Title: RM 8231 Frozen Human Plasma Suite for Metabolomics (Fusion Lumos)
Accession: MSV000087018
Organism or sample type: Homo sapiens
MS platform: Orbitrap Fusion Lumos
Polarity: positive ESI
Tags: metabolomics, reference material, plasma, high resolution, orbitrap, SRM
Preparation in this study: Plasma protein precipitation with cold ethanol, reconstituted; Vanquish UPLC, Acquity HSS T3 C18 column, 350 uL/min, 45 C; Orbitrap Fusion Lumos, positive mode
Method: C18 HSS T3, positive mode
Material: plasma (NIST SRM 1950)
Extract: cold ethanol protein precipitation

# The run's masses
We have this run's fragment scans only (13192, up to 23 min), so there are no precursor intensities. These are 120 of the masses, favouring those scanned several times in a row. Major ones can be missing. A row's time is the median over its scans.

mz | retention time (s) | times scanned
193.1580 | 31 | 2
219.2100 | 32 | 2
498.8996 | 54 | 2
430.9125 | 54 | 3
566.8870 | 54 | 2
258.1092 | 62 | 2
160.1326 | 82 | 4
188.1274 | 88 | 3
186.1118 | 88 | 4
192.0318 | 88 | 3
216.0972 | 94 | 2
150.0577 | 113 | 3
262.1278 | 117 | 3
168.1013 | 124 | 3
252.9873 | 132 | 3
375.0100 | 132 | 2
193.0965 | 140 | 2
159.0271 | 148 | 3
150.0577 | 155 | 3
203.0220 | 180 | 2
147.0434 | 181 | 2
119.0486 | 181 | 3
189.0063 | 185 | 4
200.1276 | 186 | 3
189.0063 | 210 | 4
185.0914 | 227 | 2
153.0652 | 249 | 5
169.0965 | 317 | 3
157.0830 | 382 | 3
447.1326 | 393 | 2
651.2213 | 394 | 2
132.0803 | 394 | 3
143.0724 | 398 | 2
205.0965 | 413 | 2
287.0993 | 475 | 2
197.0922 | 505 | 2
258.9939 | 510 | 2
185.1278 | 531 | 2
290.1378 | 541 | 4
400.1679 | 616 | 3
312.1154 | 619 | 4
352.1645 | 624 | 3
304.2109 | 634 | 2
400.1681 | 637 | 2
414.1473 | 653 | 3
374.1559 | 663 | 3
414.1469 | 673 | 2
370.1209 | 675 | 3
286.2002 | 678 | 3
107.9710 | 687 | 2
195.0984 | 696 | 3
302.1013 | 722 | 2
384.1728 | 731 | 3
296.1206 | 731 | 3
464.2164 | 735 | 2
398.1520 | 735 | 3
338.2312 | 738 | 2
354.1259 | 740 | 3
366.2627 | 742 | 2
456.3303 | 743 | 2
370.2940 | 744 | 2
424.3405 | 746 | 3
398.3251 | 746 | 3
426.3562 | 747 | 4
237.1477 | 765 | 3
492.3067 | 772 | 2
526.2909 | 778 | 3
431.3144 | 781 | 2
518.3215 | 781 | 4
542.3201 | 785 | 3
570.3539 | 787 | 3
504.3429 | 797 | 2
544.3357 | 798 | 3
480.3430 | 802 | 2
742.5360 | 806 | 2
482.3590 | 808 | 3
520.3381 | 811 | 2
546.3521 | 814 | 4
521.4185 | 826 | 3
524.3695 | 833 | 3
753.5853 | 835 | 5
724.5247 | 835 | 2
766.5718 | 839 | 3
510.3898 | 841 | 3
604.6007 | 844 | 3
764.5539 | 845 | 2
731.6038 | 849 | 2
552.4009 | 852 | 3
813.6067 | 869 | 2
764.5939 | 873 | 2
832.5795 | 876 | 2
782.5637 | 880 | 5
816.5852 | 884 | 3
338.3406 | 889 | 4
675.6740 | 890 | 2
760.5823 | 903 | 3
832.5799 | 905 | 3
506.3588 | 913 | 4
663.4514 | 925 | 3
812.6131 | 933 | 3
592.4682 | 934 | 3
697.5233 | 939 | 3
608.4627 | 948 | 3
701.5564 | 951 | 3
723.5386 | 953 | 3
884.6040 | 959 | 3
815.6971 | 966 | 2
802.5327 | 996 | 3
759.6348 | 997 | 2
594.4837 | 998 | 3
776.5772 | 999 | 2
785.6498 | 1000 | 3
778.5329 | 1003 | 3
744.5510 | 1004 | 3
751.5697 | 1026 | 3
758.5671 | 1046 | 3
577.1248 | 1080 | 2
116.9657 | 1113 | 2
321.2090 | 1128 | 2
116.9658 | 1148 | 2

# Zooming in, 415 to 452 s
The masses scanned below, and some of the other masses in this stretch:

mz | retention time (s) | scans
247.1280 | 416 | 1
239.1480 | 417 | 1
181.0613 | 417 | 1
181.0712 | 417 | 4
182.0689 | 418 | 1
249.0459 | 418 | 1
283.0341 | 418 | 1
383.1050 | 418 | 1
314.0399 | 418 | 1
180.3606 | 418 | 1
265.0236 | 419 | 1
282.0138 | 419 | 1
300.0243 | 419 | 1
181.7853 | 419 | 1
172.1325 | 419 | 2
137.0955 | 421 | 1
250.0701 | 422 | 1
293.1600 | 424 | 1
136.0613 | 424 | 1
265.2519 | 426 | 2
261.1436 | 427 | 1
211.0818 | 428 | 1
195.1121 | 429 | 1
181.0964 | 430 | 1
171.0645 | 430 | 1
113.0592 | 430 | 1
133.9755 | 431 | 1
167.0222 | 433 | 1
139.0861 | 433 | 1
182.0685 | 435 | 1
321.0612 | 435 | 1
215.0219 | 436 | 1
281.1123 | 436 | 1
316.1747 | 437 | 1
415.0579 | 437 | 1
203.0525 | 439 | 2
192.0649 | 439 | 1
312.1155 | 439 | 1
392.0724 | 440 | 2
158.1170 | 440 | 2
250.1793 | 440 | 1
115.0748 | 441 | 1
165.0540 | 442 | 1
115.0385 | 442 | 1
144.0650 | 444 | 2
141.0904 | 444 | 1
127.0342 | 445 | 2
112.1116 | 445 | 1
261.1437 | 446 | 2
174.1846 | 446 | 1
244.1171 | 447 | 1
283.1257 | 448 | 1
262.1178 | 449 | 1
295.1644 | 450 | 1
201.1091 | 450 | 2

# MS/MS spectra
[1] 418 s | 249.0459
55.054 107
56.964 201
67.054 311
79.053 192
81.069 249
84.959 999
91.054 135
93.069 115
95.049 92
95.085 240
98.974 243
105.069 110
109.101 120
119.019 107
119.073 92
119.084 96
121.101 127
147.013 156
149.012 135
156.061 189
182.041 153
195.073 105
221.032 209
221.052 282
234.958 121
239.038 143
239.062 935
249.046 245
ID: Low-mass fragments fit 67.054 C5H7+, 55.054 C4H7+. No formula scored well. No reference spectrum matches.

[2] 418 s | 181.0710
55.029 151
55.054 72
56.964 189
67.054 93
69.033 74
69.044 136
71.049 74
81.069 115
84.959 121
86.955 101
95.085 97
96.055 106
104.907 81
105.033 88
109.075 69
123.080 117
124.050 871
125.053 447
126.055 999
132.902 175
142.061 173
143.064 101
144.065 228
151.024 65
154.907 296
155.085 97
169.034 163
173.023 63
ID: Tentatively Theophylline, Cn1c(=O)c2[nH]cnc2n(C)c1=O (C7H8N4O2, [M+H]+).
Structure candidates for C7H8N4O2 [M+H]+, most likely first:
- Theophylline, Cn1c(=O)c2[nH]cnc2n(C)c1=O: 0.58
- Paraxanthine, Cn1c(O)nc2ncn(C)c2c1=O: 0.05
- 1,9-dimethyl-3H-purine-2,6-dione, Cn1c(=O)[nH]c2c(ncn2C)c1=O: 0.03
- other: 0.34
Peak assignments:
- 151.024 C5H3N4O2+ (loss of C2H6)
- 142.061 C5H8N3O2+ (loss of C2HN)
- 126.055 C6H8NO2+ (loss of CHN3)
- 124.050 C5H6N3O+ (loss of C2H3NO)
- 109.075 C6H9N2+ (loss of CN2O2)
- 96.055 C4H6N3+ (loss of C3H3NO2)
- 71.049 C4H7O+
- 69.044 C3H5N2+
- 69.033 C4H5O+
- 67.054 C5H7+
- 55.054 C4H7+
- 55.029 C2H3N2+

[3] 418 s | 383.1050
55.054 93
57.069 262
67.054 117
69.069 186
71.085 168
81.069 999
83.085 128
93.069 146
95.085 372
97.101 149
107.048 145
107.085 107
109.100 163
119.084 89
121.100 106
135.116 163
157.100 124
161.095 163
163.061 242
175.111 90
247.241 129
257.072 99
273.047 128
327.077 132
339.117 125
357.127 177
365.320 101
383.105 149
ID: Ranked ion formulas (unconfirmed): C14H20N2NaO9+ 0.59; C20H19N2O4S+ 0.30. Top candidate: [M+Na]+ of C14H20N2O9. If C14H20N2NaO9+: fragment formulas: 327.077 C11H16N2NaO8+, 257.072 C8H14N2NaO6+, 175.111 C12H15O+, 161.095 C11H13O+, 157.100 C12H13+, 135.116 C10H15+, 121.100 C9H13+, 119.084 C9H11+, 109.100 C8H13+, 107.085 C8H11+, 107.048 C7H7O+, 97.101 C7H13+, 95.085 C7H11+, 93.069 C7H9+, 83.085 C6H11+, 81.069 C6H9+, 71.085 C5H11+, 69.069 C5H9+, 67.054 C5H7+, 57.069 C4H9+, 55.054 C4H7+. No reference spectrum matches.

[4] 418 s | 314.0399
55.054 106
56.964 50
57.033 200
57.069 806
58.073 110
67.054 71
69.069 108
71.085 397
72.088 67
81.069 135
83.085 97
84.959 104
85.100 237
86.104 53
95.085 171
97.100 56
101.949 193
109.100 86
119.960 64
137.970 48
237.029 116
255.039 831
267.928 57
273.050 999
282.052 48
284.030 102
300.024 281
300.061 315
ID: Low-mass fragments fit 109.100 C8H13+, 97.100 C7H13+, 95.085 C7H11+, 85.100 C6H13+, 83.085 C6H11+, 81.069 C6H9+, 71.085 C5H11+, 69.069 C5H9+, 67.054 C5H7+, 57.069 C4H9+, 57.033 C3H5O+, 55.054 C4H7+. No formula scored well. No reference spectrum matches.

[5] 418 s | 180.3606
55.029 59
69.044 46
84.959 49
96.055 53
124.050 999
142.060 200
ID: No formula scored well. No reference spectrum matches.

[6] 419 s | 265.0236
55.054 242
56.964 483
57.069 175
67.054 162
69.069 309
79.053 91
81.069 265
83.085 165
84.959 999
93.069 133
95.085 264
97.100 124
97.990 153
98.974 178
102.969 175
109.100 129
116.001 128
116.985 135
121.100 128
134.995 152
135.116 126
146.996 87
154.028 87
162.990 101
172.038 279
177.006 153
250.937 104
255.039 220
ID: Low-mass fragments fit 79.053 C6H7+, 57.069 C4H9+, 55.054 C4H7+. No formula scored well. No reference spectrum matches.

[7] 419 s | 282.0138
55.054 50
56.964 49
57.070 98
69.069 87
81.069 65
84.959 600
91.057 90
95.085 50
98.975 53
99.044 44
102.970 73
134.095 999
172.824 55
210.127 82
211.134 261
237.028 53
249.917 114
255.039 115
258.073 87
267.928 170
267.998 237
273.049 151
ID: Low-mass fragments fit 81.069 C6H9+, 69.069 C5H9+, 57.070 C4H9+, 55.054 C4H7+. No formula scored well. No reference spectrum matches.

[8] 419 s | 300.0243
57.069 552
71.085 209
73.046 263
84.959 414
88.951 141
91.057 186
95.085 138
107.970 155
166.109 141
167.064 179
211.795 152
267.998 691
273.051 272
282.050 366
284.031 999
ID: Low-mass fragments fit 95.085 C7H11+, 71.085 C5H11+, 57.069 C4H9+. No formula scored well. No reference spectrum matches.

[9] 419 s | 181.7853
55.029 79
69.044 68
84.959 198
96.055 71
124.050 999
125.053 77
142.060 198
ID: No formula scored well. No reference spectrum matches.

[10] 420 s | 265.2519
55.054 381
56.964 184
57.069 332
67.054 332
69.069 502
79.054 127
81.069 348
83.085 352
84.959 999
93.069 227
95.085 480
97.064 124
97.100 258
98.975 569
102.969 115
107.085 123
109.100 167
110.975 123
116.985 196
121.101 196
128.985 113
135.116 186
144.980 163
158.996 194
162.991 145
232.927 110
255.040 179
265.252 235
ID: Composition C18H33O+; not identified further.
Peak assignments:
- 265.252 C18H33O+ precursor
- 135.116 C10H15+
- 121.101 C9H13+
- 109.100 C8H13+
- 107.085 C8H11+
- 97.100 C7H13+
- 97.064 C6H9O+
- 95.085 C7H11+
- 93.069 C7H9+
- 83.085 C6H11+
- 81.069 C6H9+
- 79.054 C6H7+
- 69.069 C5H9+
- 67.054 C5H7+
- 57.069 C4H9+
- 55.054 C4H7+

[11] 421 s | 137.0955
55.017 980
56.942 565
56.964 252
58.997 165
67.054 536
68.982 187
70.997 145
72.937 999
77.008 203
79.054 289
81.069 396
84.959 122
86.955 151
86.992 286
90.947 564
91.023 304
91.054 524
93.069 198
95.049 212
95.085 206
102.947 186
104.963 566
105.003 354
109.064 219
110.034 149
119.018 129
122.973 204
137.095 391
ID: Composition C9H13O+; not identified further. This ion alone may not settle the call. Much of the strong signal is not assigned to this ion.

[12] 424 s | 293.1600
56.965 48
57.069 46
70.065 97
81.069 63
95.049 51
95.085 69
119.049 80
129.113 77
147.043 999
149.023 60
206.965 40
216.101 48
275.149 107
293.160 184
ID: [M+H]+ of C14H20N4O3; a weak lead is N=C(N)NCC(O)CCNC(=O)C=Cc1ccc(O)cc1 or something close to it.
Structure candidates for C14H20N4O3 [M+H]+, most likely first:
- N=C(N)NCC(O)CCNC(=O)C=Cc1ccc(O)cc1: 0.34
- NC(N)=NCCC(O)CNC(=O)C=Cc1ccc(O)cc1: 0.16
- other: 0.50
Peak assignments:
- 293.160 C14H21N4O3+ precursor
- 275.149 C14H19N4O2+ (loss of H2O)
- 216.101 C13H14NO2+ (loss of CH7N3O)
- 149.023 C8H5O3+
- 147.043 C9H7O2+
- 129.113 C5H13N4+
- 119.049 C8H7O+
- 95.085 C7H11+
- 95.049 C6H7O+
- 81.069 C6H9+
- 70.065 C4H8N+
- 57.069 C4H9+

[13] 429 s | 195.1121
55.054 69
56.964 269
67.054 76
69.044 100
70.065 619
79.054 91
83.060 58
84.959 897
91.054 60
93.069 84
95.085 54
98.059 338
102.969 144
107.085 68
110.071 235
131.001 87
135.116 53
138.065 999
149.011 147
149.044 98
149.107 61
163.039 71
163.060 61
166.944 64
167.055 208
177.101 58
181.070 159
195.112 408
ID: Best ion formula, uncertain: C10H15N2O2+. Much of the strong signal is not assigned to this ion.

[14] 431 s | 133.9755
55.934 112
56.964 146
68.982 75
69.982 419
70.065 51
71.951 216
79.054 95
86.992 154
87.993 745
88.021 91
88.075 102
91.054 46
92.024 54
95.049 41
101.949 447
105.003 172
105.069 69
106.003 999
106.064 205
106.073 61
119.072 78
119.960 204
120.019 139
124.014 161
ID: Precursor loses CH4O to 101.949. No formula scored well. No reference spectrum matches.

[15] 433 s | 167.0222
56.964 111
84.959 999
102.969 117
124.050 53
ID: Reads as inorganic or metal-containing ion.

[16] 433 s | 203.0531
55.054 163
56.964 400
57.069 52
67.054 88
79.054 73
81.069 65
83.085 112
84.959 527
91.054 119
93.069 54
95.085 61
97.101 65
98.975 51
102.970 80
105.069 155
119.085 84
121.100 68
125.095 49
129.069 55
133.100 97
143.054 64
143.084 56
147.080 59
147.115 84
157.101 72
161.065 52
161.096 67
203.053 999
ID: Best ion formula, uncertain: C7H8N4NaO2+. This ion alone may not settle the call.

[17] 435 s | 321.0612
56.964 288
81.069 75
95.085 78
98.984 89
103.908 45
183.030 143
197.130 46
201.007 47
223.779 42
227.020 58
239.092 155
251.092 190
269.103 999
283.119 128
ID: Low-mass fragments fit 95.085 C7H11+, 81.069 C6H9+. No formula scored well. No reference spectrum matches.

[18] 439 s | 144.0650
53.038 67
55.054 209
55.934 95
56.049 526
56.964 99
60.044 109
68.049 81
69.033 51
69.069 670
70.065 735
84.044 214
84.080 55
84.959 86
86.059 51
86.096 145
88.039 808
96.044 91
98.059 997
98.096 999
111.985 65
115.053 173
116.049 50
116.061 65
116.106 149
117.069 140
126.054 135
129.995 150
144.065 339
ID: Composition C6H10NO3+; not identified further.
Peak assignments:
- 144.065 C6H10NO3+ precursor
- 126.054 C6H8NO2+ (loss of H2O)
- 98.059 C5H8NO+ (loss of CH2O2)
- 96.044 C5H6NO+ (loss of CH4O2)
- 88.039 C3H6NO2+ (loss of C3H4O)
- 86.059 C4H8NO+ (loss of C2H2O2)
- 84.044 C4H6NO+ (loss of C2H4O2)
- 70.065 C4H8N+ (loss of C2H2O3)
- 69.069 C5H9+ (loss of CHNO3)
- 69.033 C4H5O+ (loss of C2H5NO2)
- 68.049 C4H6N+ (loss of C2H4O3)
- 60.044 C2H6NO+ (loss of C4H4O2)
- 56.049 C3H6N+ (loss of C3H4O3)
- 55.054 C4H7+ (loss of C2H3NO3)
- 53.038 C4H5+ (loss of C2H5NO3)

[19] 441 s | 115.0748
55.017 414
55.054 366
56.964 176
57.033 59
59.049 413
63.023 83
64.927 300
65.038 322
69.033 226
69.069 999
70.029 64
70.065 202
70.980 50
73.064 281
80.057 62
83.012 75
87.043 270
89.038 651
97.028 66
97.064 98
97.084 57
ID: Precursor loses C2H4 to 87.043, C2H2O to 73.064, CH2O2 to 69.069, C2H4O2 to 55.054. Low-mass fragments fit 97.064 C6H9O+, 87.043 C4H7O2+, 73.064 C4H9O+, 70.065 C4H8N+, 70.029 C3H4NO+, 69.069 C5H9+, 69.033 C4H5O+, 59.049 C3H7O+, 57.033 C3H5O+, 55.054 C4H7+, 55.017 C3H3O+. No formula scored well. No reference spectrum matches.

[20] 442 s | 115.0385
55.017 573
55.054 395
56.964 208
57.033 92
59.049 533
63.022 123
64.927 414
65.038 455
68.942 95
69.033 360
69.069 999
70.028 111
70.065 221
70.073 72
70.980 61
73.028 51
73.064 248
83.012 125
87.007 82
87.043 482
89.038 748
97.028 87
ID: Precursor loses CO to 87.043, CH4O to 83.012, CH2O2 to 69.033, C2H4O2 to 55.017. Low-mass fragments fit 87.043 C4H7O2+, 87.007 C3H3O3+, 83.012 C4H3O2+, 73.028 C3H5O2+, 70.028 C3H4NO+, 69.033 C4H5O+, 65.038 C5H5+, 63.022 C5H3+, 59.049 C3H7O+, 57.033 C3H5O+, 55.054 C4H7+, 55.017 C3H3O+. No formula scored well. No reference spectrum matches.

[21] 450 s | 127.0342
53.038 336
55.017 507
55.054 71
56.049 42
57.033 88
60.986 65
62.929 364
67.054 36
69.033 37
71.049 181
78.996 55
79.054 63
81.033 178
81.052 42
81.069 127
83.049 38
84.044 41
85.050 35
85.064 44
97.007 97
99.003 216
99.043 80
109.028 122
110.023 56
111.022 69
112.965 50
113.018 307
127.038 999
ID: Precursor loses C2H4 to 99.003. Low-mass fragments fit 71.049 C4H7O+. No formula scored well. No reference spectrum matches.

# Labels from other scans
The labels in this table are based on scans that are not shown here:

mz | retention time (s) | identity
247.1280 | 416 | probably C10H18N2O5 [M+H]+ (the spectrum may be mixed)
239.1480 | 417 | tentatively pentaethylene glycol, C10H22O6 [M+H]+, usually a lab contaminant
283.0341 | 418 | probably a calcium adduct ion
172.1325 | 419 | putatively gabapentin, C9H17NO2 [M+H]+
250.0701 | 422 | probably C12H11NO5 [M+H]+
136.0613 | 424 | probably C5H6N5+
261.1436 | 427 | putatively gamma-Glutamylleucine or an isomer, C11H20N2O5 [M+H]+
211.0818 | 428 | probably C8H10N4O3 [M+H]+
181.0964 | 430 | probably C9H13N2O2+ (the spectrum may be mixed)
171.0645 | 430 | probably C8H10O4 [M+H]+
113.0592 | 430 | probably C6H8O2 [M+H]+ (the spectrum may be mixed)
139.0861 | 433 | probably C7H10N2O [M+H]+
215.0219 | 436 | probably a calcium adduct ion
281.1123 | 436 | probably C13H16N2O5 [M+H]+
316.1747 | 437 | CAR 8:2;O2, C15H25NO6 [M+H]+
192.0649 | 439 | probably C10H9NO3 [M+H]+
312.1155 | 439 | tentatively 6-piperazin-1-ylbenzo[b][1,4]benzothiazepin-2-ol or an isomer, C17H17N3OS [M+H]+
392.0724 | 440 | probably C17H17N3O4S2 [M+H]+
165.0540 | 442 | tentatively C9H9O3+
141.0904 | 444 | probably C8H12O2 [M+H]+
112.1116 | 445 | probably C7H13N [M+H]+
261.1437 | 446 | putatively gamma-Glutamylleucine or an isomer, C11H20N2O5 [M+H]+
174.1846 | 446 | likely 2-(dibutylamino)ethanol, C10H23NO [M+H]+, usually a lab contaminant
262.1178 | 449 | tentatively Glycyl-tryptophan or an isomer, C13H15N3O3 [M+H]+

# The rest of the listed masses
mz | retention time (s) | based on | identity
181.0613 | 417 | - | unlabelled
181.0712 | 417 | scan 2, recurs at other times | tentatively Theophylline, C7H8N4O2 [M+H]+ (perhaps background, or a peak's tail)
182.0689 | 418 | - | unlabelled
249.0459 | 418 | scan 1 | unlabelled
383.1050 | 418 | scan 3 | unlabelled
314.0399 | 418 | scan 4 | unlabelled
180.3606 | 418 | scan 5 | unlabelled
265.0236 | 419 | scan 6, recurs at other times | unlabelled (perhaps background, or a peak's tail)
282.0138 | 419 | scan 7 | unlabelled
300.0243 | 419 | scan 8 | unlabelled
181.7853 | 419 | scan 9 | unlabelled
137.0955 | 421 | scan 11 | probably C9H13O+ (the spectrum may be mixed)
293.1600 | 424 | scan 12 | tentatively N=C(N)NCC(O)CCNC(=O)C=Cc1ccc(O)cc1 or an isomer, C14H20N4O3 [M+H]+
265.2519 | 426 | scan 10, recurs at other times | C18H33O+ (perhaps background, or a peak's tail)
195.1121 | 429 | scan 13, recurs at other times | tentatively C10H15N2O2+ (the spectrum may be mixed) (perhaps background, or a peak's tail)
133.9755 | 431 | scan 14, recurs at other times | unlabelled (perhaps background, or a peak's tail)
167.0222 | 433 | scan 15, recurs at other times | probably an inorganic or metal-containing ion (perhaps background, or a peak's tail)
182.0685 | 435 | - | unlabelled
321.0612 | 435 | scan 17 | unlabelled
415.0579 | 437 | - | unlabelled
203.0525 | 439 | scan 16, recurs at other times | tentatively C7H8N4NaO2+ (perhaps background, or a peak's tail)
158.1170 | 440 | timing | probably [M+NH4]+ of the molecule that gives 141.0904 (C8H12O2)
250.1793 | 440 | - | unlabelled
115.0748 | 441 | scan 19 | unlabelled
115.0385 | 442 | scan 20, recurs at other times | unlabelled (perhaps background, or a peak's tail)
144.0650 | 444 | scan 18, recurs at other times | C6H10NO3+ (perhaps background, or a peak's tail)
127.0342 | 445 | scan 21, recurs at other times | unlabelled (perhaps background, or a peak's tail)
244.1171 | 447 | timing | probably [M+H-NH3]+ of the molecule that gives 261.1437 (putatively gamma-Glutamylleucine or an isomer)
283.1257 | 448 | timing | probably [M+Na]+ of the molecule that gives 261.1437 (putatively gamma-Glutamylleucine or an isomer)
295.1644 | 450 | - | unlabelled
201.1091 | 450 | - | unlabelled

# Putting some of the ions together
- At 444 s, 2 masses probably come from one molecule, C8H12O2: 141.0904 [M+H]+ and 158.1170 [M+NH4]+.
- At 446 s, 3 masses probably come from one molecule, putatively gamma-Glutamylleucine or an isomer (C11H20N2O5): 261.1437 [M+H]+, 283.1257 [M+Na]+ and 244.1171 [M+H-NH3]+.